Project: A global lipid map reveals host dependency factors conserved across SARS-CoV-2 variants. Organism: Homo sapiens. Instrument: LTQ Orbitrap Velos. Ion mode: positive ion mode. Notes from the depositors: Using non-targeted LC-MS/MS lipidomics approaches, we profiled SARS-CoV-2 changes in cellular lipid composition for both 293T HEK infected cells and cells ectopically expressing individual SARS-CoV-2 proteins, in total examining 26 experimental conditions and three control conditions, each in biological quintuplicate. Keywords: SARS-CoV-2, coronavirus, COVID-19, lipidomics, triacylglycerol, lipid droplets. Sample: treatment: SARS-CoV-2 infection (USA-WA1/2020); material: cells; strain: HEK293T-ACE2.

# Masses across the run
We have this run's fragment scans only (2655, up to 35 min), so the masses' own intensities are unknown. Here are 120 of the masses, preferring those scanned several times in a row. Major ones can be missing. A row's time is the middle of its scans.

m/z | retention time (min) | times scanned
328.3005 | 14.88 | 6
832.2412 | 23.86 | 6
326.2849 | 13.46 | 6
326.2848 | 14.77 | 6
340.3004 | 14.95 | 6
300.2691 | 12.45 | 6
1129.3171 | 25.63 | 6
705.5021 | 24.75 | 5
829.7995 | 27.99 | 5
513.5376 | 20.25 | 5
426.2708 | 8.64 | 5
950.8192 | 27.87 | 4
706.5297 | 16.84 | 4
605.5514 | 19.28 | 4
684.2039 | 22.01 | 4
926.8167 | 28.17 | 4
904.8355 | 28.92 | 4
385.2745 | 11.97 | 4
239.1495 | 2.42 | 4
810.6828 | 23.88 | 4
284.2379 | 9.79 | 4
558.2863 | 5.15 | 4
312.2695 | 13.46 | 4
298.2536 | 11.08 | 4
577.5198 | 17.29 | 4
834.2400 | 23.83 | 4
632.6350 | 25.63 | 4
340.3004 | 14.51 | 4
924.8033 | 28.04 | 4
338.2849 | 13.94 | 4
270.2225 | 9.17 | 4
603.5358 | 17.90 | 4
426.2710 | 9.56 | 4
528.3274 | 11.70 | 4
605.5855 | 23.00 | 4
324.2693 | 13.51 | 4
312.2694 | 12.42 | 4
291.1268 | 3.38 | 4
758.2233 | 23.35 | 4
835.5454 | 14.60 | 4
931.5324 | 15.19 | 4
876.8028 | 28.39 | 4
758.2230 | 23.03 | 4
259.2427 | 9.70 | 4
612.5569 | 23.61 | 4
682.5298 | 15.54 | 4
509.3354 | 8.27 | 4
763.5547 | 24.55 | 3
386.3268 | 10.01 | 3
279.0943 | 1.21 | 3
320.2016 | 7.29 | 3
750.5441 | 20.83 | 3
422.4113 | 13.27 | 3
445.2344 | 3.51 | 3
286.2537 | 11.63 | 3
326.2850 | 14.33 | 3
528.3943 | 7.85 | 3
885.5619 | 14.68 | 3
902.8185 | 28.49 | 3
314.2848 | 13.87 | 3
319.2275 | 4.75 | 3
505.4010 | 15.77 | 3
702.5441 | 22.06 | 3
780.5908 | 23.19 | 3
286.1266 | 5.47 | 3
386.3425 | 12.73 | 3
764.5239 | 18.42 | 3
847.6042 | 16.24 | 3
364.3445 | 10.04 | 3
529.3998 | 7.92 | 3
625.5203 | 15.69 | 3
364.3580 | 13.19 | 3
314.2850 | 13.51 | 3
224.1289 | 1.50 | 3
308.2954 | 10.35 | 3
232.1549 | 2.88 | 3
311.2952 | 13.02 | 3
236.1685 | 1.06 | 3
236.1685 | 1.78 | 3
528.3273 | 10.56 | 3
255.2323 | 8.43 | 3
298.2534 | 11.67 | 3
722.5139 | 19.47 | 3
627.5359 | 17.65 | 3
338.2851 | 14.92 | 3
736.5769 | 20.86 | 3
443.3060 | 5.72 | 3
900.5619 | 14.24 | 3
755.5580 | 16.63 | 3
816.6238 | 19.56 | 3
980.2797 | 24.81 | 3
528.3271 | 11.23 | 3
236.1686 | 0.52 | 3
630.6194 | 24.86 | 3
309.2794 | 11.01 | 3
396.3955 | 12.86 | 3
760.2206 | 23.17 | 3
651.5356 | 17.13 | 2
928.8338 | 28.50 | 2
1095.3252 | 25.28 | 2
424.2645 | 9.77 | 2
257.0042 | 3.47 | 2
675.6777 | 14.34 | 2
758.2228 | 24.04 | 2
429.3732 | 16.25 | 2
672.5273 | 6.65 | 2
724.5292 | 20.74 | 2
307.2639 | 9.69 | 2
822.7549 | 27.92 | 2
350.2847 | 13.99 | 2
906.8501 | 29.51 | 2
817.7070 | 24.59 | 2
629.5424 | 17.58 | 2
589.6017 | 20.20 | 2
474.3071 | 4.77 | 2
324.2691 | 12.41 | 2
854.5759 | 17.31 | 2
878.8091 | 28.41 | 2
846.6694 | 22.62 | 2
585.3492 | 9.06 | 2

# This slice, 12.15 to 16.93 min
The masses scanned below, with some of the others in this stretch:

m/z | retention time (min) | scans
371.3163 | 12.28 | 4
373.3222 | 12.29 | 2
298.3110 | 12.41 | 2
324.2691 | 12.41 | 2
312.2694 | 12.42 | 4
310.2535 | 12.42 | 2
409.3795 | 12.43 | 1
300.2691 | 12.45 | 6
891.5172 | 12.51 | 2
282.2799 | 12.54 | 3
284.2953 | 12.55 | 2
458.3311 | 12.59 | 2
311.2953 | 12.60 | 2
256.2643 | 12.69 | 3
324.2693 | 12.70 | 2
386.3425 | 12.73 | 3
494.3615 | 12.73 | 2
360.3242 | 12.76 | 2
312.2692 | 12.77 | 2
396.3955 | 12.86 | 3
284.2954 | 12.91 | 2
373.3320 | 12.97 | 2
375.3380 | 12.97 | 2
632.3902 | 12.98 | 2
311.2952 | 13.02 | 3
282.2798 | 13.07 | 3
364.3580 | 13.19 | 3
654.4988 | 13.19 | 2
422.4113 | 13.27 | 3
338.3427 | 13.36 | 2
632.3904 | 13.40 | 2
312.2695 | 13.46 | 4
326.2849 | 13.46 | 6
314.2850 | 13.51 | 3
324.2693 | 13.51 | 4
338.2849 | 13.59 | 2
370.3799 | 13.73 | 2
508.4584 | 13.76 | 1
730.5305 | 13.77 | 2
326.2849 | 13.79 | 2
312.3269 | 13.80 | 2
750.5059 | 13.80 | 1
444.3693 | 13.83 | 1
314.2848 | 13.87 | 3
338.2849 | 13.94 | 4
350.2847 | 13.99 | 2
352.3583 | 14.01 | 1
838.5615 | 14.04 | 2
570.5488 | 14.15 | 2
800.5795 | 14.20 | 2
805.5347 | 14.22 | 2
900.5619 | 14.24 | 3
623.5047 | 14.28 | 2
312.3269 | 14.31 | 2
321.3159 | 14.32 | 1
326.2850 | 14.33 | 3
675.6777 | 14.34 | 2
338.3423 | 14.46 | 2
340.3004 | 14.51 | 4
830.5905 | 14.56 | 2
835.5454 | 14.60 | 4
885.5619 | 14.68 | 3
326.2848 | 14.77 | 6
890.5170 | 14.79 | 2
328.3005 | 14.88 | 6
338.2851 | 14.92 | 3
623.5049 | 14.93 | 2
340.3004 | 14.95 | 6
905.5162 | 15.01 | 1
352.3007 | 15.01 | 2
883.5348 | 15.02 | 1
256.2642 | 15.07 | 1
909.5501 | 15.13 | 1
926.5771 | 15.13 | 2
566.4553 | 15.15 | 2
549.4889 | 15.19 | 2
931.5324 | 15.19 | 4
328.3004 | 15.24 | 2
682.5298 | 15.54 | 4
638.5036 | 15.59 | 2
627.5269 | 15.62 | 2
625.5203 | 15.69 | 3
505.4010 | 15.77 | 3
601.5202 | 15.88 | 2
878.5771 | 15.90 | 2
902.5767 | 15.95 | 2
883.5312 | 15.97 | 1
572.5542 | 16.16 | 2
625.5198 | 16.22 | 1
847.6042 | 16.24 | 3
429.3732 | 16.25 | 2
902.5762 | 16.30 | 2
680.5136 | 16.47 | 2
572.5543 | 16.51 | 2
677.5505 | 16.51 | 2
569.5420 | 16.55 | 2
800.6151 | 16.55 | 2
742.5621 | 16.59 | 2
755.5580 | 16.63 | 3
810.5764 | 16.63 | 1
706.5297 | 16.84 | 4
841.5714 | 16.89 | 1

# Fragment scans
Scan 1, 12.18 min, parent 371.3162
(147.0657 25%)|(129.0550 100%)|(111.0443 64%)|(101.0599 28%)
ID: Likely Di(2-ethylhexyl) adipate, CCCCC(CC)COC(=O)CCCCC(=O)OCC(CC)CCCC (C22H42O4, [M+H]+). Class: Fatty Acyls.
Candidates for C22H42O4 [M+H]+, with the chance of each:
Di(2-ethylhexyl) adipate, CCCCC(CC)COC(=O)CCCCC(=O)OCC(CC)CCCC (76%)
Dioctyl adipate, CCCCCCCCOC(=O)CCCCC(=O)OCCCCCCCC (7%)
other (17%)

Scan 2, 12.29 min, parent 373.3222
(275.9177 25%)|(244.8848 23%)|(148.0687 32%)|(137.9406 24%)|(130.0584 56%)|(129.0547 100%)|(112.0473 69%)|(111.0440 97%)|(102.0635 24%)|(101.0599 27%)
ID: Small ions: 129.0547 C6H9O3+, 111.0440 C6H7O2+, 101.0599 C5H9O2+.

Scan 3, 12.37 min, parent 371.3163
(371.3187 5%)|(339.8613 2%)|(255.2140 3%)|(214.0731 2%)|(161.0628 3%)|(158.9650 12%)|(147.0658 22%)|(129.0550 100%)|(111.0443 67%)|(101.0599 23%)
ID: Assigned ions: 147.0658 C6H11O4+, 129.0550 C6H9O3+, 111.0443 C6H7O2+, 101.0599 C5H9O2+. Likely Di(2-ethylhexyl) adipate, CCCCC(CC)COC(=O)CCCCC(=O)OCC(CC)CCCC (C22H42O4, [M+H]+). Class: Fatty Acyls.
Candidates for C22H42O4 [M+H]+, with the chance of each:
Di(2-ethylhexyl) adipate, CCCCC(CC)COC(=O)CCCCC(=O)OCC(CC)CCCC (75%)
Dioctyl adipate, CCCCCCCCOC(=O)CCCCC(=O)OCCCCCCCC (7%)
other (18%)

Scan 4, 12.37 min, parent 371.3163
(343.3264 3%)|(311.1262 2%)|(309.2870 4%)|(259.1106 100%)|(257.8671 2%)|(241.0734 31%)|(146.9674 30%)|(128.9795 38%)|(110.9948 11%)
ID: Composition C22H43O4+; not identified further. A better scan would help confirm this. Some main peaks are unassigned, so the spectrum may be mixed.

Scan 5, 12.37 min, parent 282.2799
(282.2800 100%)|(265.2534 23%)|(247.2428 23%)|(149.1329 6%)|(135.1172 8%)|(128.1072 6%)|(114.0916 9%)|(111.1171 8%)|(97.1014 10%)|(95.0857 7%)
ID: A weak lead: FA 18:1 amide, C18H35NO, [M+H]+.

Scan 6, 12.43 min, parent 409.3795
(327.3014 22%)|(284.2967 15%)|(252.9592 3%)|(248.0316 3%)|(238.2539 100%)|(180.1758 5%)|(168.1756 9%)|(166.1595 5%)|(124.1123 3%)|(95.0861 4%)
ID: Peaks explained: 327.3014 C19H39N2O2+, 238.2539 C16H32N+, 180.1758 C12H22N+, 168.1756 C11H22N+, 166.1595 C11H20N+, 95.0861 C7H11+. Tentative composition C25H49N2O2+.

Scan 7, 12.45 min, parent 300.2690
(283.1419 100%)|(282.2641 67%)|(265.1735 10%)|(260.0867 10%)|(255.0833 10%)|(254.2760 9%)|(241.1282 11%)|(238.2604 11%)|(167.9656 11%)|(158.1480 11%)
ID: Tentative composition C21H34N+. A better scan would help confirm this. Some main peaks are unassigned, so the spectrum may be mixed.

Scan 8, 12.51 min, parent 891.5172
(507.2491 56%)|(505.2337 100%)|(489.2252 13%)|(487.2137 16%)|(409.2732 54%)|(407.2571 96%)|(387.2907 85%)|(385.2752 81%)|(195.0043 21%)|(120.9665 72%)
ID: Ion C50H77NaO10P+, likely [M+Na]+ of C50H77O10P; structure open. Class: Glycerophospholipids.

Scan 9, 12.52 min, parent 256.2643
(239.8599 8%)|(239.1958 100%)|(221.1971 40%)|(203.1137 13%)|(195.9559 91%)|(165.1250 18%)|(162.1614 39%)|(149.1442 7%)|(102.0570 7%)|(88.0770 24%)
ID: Tentative composition C16H34NO+. A better scan would help confirm this. Some main peaks are unassigned, so the spectrum may be mixed.

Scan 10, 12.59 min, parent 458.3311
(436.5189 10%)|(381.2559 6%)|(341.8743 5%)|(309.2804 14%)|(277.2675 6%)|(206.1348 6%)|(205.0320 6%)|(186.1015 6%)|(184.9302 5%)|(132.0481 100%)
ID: Candidate ion formulas, none certain: C25H48NO4S+ 0.24.

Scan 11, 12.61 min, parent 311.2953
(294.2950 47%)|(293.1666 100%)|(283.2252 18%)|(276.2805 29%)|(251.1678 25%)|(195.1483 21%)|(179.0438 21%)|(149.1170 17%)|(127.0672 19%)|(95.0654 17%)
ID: Tentative composition C20H39O2+. Some main peaks are unassigned, so the spectrum may be mixed.

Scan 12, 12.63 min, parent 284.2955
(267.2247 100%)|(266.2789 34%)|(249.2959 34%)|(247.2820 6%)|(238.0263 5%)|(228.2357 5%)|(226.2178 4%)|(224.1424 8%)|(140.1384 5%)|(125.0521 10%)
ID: Tentative composition C18H38NO+. Some main peaks are unassigned, so the spectrum may be mixed.

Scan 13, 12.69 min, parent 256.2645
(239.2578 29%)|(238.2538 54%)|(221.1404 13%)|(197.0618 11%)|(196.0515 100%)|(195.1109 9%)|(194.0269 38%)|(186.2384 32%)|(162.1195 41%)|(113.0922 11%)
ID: Tentative composition C16H34NO+. A better scan would help confirm this. Some main peaks are unassigned, so the spectrum may be mixed.

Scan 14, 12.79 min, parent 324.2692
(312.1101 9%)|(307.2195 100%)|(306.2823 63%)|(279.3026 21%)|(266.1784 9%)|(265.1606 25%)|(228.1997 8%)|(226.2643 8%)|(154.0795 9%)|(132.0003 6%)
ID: Tentative composition C23H34N+. A better scan would help confirm this. Some main peaks are unassigned, so the spectrum may be mixed.

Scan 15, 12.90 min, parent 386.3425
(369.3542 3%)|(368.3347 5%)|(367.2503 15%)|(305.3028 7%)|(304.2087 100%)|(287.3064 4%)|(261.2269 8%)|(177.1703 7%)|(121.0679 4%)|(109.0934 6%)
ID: Tentative composition C26H44NO+. A better scan would help confirm this. Some main peaks are unassigned, so the spectrum may be mixed.

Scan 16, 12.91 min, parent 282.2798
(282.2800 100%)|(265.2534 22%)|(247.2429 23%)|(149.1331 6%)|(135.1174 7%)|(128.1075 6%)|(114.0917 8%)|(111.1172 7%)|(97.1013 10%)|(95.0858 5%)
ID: Fragment formulas: 265.2534 C18H33O+, 247.2429 C18H31+, 135.1174 C10H15+, 114.0917 C6H12NO+, 111.1172 C8H15+, 97.1013 C7H13+. A weak lead: FA 18:1 amide, C18H35NO, [M+H]+.

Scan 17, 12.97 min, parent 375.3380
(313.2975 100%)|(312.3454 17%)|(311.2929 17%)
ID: Tentative composition C22H45O4+. What was isolated is the M+2 isotope of that ion.

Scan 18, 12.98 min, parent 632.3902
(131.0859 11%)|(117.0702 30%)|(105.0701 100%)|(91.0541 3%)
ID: Small ions: 131.0859 C10H11+, 117.0702 C9H9+, 105.0701 C8H9+.

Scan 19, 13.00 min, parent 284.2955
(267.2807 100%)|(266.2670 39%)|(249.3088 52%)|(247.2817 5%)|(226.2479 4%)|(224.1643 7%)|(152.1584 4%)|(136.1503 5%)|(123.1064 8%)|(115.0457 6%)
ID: Tentative composition C18H38NO+. Some main peaks are unassigned, so the spectrum may be mixed.

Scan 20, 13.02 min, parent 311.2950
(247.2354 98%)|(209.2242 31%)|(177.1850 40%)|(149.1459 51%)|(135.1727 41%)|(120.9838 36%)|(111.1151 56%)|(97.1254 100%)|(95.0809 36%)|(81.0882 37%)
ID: Tentative composition C20H39O2+. Some main peaks are unassigned, so the spectrum may be mixed.

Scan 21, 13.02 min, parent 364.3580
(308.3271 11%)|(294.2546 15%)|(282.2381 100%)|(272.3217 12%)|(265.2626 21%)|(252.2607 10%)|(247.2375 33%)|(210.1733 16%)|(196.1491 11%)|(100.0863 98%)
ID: Tentative composition C24H46NO+. A better scan would help confirm this. Some main peaks are unassigned, so the spectrum may be mixed.

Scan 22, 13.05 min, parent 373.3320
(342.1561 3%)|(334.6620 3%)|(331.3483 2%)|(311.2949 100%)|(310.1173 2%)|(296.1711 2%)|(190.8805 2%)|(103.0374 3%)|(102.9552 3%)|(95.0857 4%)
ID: Tentatively 2-(2-hydroxyethoxy)ethyl octadecanoate, CCCCCCCCCCCCCCCCCC(=O)OCCOCCO or a related isomer (C22H44O4, [M+H]+). A better scan would help confirm this.

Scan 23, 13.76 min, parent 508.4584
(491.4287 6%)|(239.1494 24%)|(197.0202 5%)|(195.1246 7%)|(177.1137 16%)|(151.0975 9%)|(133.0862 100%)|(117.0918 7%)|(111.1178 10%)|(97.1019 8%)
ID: Ion C28H62NO6+, likely [M+NH4]+ of C28H58O6; structure open. Class: Organooxygen compounds.
Candidates for C28H58O6 [M+NH4]+, with the chance of each:
2-[2-[2-[2-(2-octadecoxyethoxy)ethoxy]ethoxy]ethoxy]ethanol, CCCCCCCCCCCCCCCCCCOCCOCCOCCOCCOCCO (50%)
CCCCCCCCCCCCCCCCCCC(O)COCCOCCOCCOCCO (3%)
other (47%)

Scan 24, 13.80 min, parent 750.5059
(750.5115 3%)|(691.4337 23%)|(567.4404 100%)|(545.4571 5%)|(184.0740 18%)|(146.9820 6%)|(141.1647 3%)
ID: Ion C40H74NNaO8P+, likely [M+Na]+ of C40H74NO8P; structure open. Class: Glycerophospholipids.

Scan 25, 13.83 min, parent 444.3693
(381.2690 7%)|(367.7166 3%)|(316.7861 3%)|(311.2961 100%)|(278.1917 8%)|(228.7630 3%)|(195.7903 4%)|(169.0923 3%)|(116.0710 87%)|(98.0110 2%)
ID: Ion C25H50NO5+, likely [M+H]+ of C25H49NO5; structure open.

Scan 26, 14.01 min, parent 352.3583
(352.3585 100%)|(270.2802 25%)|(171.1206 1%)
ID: Composition C23H46NO+; not identified further.

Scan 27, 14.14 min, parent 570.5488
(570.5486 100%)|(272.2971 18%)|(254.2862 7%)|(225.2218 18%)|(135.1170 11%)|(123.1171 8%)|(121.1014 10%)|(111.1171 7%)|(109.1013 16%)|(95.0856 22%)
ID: Small ions: 135.1170 C10H15+, 123.1171 C9H15+, 121.1014 C9H13+, 109.1013 C8H13+, 95.0856 C7H11+.

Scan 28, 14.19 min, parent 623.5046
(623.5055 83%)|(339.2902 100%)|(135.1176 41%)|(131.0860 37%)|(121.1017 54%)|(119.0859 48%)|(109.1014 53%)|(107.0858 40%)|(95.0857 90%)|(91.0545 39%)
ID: Assigned product ions: 339.2902 C21H39O3+, 95.0857 C7H11+. Ion C41H67O4+, likely [M+H-H2O]+ of C41H68O5; structure open. Class: Glycerolipids.

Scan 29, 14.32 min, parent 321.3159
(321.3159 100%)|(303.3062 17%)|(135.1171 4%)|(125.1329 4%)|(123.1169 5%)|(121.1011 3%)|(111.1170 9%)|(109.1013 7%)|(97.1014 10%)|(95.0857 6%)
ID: Composition C22H41O+; not identified further. Class: Fatty Acyls.

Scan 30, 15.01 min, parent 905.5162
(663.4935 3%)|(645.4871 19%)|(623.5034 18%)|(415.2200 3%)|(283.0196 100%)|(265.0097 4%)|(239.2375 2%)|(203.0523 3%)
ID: [M+Na]+ of PI 38:6, C47H79O13P.

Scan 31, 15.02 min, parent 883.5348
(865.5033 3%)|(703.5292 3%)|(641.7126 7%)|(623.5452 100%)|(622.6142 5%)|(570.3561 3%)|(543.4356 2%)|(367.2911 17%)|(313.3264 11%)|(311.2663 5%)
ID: Elutes with scan 30, and the two masses fit one molecule, C47H79O13P, as [M+Na]+ there and [M+H]+ here. The ion is then C47H80O13P+.

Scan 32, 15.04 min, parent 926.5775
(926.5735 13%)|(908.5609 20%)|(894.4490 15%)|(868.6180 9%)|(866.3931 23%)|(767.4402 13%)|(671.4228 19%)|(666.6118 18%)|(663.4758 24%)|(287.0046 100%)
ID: Probably PI 40:7, C49H81O13P, as [M+NH4]+. A better scan would help confirm this.

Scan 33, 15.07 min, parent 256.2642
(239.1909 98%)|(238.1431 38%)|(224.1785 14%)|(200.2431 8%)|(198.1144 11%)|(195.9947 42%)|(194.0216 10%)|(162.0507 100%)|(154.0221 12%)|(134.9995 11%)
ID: Tentative composition C16H34NO+. A better scan would help confirm this. Some main peaks are unassigned, so the spectrum may be mixed.

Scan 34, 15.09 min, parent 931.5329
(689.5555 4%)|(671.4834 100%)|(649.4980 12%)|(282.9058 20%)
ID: Elutes with scan 32, and the two masses fit one molecule, C49H81O13P, as [M+NH4]+ there and [M+Na]+ here. That would make the ion C49H81NaO13P+.

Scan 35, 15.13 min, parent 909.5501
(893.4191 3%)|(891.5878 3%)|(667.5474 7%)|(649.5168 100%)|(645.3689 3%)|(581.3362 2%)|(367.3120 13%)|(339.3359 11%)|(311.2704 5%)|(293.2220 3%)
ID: Assigned product ions: 667.5474 C47H71O2+, 649.5168 C36H74O7P+. Probably PI 40:7, C49H81O13P, as [M+H]+.

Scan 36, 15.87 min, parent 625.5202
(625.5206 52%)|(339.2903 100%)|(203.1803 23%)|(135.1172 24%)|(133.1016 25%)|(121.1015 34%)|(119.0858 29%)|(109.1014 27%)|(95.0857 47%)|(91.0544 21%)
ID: Composition C41H69O4+; not identified further. Class: Glycerolipids.

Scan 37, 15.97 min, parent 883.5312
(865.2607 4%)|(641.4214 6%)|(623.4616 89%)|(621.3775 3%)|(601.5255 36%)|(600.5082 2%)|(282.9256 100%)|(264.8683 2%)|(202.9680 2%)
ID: Tentative composition C45H81NaO13P+. Another ion of the same compound would help confirm this.

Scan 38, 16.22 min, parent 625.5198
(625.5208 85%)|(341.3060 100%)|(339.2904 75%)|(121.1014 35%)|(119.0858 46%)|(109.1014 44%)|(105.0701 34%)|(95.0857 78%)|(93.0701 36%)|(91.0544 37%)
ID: Composition C41H69O4+; not identified further. Class: Glycerolipids.

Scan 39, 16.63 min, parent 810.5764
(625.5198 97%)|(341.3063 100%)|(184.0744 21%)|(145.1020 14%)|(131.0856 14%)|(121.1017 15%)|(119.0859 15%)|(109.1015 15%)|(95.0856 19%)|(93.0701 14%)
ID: Small ions: 121.1017 C9H13+, 119.0859 C9H11+, 109.1015 C8H13+, 95.0856 C7H11+, 93.0701 C7H9+.

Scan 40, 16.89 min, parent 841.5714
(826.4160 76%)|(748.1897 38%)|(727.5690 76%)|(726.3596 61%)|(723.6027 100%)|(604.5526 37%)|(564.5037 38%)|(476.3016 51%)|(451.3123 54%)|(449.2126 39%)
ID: Tentative composition C45H82N2O10P+.

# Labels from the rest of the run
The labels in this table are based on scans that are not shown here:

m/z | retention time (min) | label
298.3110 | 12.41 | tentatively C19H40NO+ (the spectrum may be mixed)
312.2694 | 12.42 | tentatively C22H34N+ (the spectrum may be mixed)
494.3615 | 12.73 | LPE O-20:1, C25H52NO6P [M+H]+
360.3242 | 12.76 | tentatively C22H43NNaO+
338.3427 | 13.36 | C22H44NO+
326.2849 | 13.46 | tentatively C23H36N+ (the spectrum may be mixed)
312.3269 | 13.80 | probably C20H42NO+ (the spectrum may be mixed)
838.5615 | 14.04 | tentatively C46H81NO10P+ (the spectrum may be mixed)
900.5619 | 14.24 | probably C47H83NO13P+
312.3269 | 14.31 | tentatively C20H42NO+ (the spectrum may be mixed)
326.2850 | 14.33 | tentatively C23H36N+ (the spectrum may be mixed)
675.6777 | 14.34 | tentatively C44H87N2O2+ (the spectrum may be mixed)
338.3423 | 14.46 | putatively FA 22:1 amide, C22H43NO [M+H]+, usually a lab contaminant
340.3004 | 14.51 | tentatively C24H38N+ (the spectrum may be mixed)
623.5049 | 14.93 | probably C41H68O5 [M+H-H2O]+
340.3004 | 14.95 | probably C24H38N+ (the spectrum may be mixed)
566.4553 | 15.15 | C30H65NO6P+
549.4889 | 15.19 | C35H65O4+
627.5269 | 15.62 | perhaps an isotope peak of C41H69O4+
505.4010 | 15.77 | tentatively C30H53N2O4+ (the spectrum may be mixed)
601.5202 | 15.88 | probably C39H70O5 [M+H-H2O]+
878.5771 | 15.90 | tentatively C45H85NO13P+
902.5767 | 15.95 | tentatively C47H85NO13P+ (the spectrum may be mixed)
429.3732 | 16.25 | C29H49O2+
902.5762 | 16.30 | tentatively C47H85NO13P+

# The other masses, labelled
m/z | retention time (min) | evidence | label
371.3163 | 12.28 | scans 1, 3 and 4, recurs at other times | likely Di(2-ethylhexyl) adipate, C22H42O4 [M+H]+, usually a lab contaminant (perhaps background, or a peak's tail)
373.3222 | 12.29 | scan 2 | unknown
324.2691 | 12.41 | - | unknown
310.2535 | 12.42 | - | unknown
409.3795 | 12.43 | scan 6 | tentatively C25H49N2O2+
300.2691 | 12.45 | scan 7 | tentatively C21H34N+ (the spectrum may be mixed)
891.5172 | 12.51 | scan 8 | probably C50H77O10P [M+Na]+
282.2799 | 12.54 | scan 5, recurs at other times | tentatively FA 18:1 amide, C18H35NO [M+H]+, usually a lab contaminant (perhaps background, or a peak's tail)
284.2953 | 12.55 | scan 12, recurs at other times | tentatively C18H38NO+ (the spectrum may be mixed) (perhaps background, or a peak's tail)
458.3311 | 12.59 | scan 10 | unknown
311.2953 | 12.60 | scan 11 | tentatively C20H39O2+ (the spectrum may be mixed)
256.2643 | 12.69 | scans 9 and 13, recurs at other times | tentatively C16H34NO+ (the spectrum may be mixed) (perhaps background, or a peak's tail)
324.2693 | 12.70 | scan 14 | tentatively C23H34N+ (the spectrum may be mixed)
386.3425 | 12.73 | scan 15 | tentatively C26H44NO+ (the spectrum may be mixed)
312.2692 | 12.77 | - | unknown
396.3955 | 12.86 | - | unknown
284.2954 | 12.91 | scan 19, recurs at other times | tentatively C18H38NO+ (the spectrum may be mixed) (perhaps background, or a peak's tail)
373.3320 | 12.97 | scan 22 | tentatively 2-(2-hydroxyethoxy)ethyl octadecanoate or an isomer, C22H44O4 [M+H]+, usually a lab contaminant
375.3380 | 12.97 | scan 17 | perhaps an isotope peak of C22H45O4+
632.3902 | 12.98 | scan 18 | unknown
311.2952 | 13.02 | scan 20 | tentatively C20H39O2+ (the spectrum may be mixed)
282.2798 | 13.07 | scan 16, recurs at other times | tentatively FA 18:1 amide, C18H35NO [M+H]+, usually a lab contaminant (perhaps background, or a peak's tail)
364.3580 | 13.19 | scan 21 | tentatively C24H46NO+ (the spectrum may be mixed)
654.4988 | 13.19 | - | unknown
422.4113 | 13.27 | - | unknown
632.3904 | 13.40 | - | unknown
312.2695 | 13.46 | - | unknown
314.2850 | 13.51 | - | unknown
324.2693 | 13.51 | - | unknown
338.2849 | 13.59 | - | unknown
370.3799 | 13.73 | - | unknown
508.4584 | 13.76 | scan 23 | probably C28H58O6 [M+NH4]+
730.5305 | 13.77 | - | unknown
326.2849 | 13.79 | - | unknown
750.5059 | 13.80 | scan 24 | probably C40H74NO8P [M+Na]+
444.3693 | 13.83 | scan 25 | probably C25H49NO5 [M+H]+
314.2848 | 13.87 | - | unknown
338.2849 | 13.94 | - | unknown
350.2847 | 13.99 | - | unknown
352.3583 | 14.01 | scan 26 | C23H46NO+
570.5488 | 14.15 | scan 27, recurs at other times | unknown (perhaps background, or a peak's tail)
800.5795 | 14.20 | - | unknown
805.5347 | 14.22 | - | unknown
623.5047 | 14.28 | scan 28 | probably C41H68O5 [M+H-H2O]+
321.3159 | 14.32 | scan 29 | C22H41O+
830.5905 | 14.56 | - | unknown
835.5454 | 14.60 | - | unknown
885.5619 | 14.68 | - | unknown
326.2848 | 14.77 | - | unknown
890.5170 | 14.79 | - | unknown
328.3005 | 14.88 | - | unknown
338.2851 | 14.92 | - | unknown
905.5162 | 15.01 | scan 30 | PI 38:6, C47H79O13P [M+Na]+
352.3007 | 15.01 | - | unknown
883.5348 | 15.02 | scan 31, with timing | probably [M+H]+ of the molecule that gives 905.5162 (PI 38:6)
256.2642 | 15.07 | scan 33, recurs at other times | tentatively C16H34NO+ (the spectrum may be mixed) (perhaps background, or a peak's tail)
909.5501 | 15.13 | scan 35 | likely PI 40:7, C49H81O13P [M+H]+
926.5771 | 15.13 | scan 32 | likely PI 40:7, C49H81O13P [M+NH4]+
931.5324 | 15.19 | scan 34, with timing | probably [M+Na]+ of the molecule that gives 909.5501 (likely PI 40:7)
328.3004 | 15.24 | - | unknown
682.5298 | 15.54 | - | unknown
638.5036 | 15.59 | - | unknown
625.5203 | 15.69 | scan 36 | C41H69O4+
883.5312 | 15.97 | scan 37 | tentatively C45H81NaO13P+
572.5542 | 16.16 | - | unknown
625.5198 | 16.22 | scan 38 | C41H69O4+
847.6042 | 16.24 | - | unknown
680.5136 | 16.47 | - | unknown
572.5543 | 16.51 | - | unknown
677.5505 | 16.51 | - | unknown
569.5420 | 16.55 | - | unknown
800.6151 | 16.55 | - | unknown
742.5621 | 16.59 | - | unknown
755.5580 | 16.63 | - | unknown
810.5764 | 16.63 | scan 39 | unknown
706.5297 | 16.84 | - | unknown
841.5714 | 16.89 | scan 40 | tentatively C45H82N2O10P+

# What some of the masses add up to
- At 15.01 min, 2 masses probably come from one molecule, PI 38:6 (C47H79O13P): 905.5162 [M+Na]+ and 883.5348 [M+H]+.
- At 15.13 min, 2 masses probably come from one molecule, likely PI 40:7 (C49H81O13P): 909.5501 [M+H]+ and 931.5324 [M+Na]+.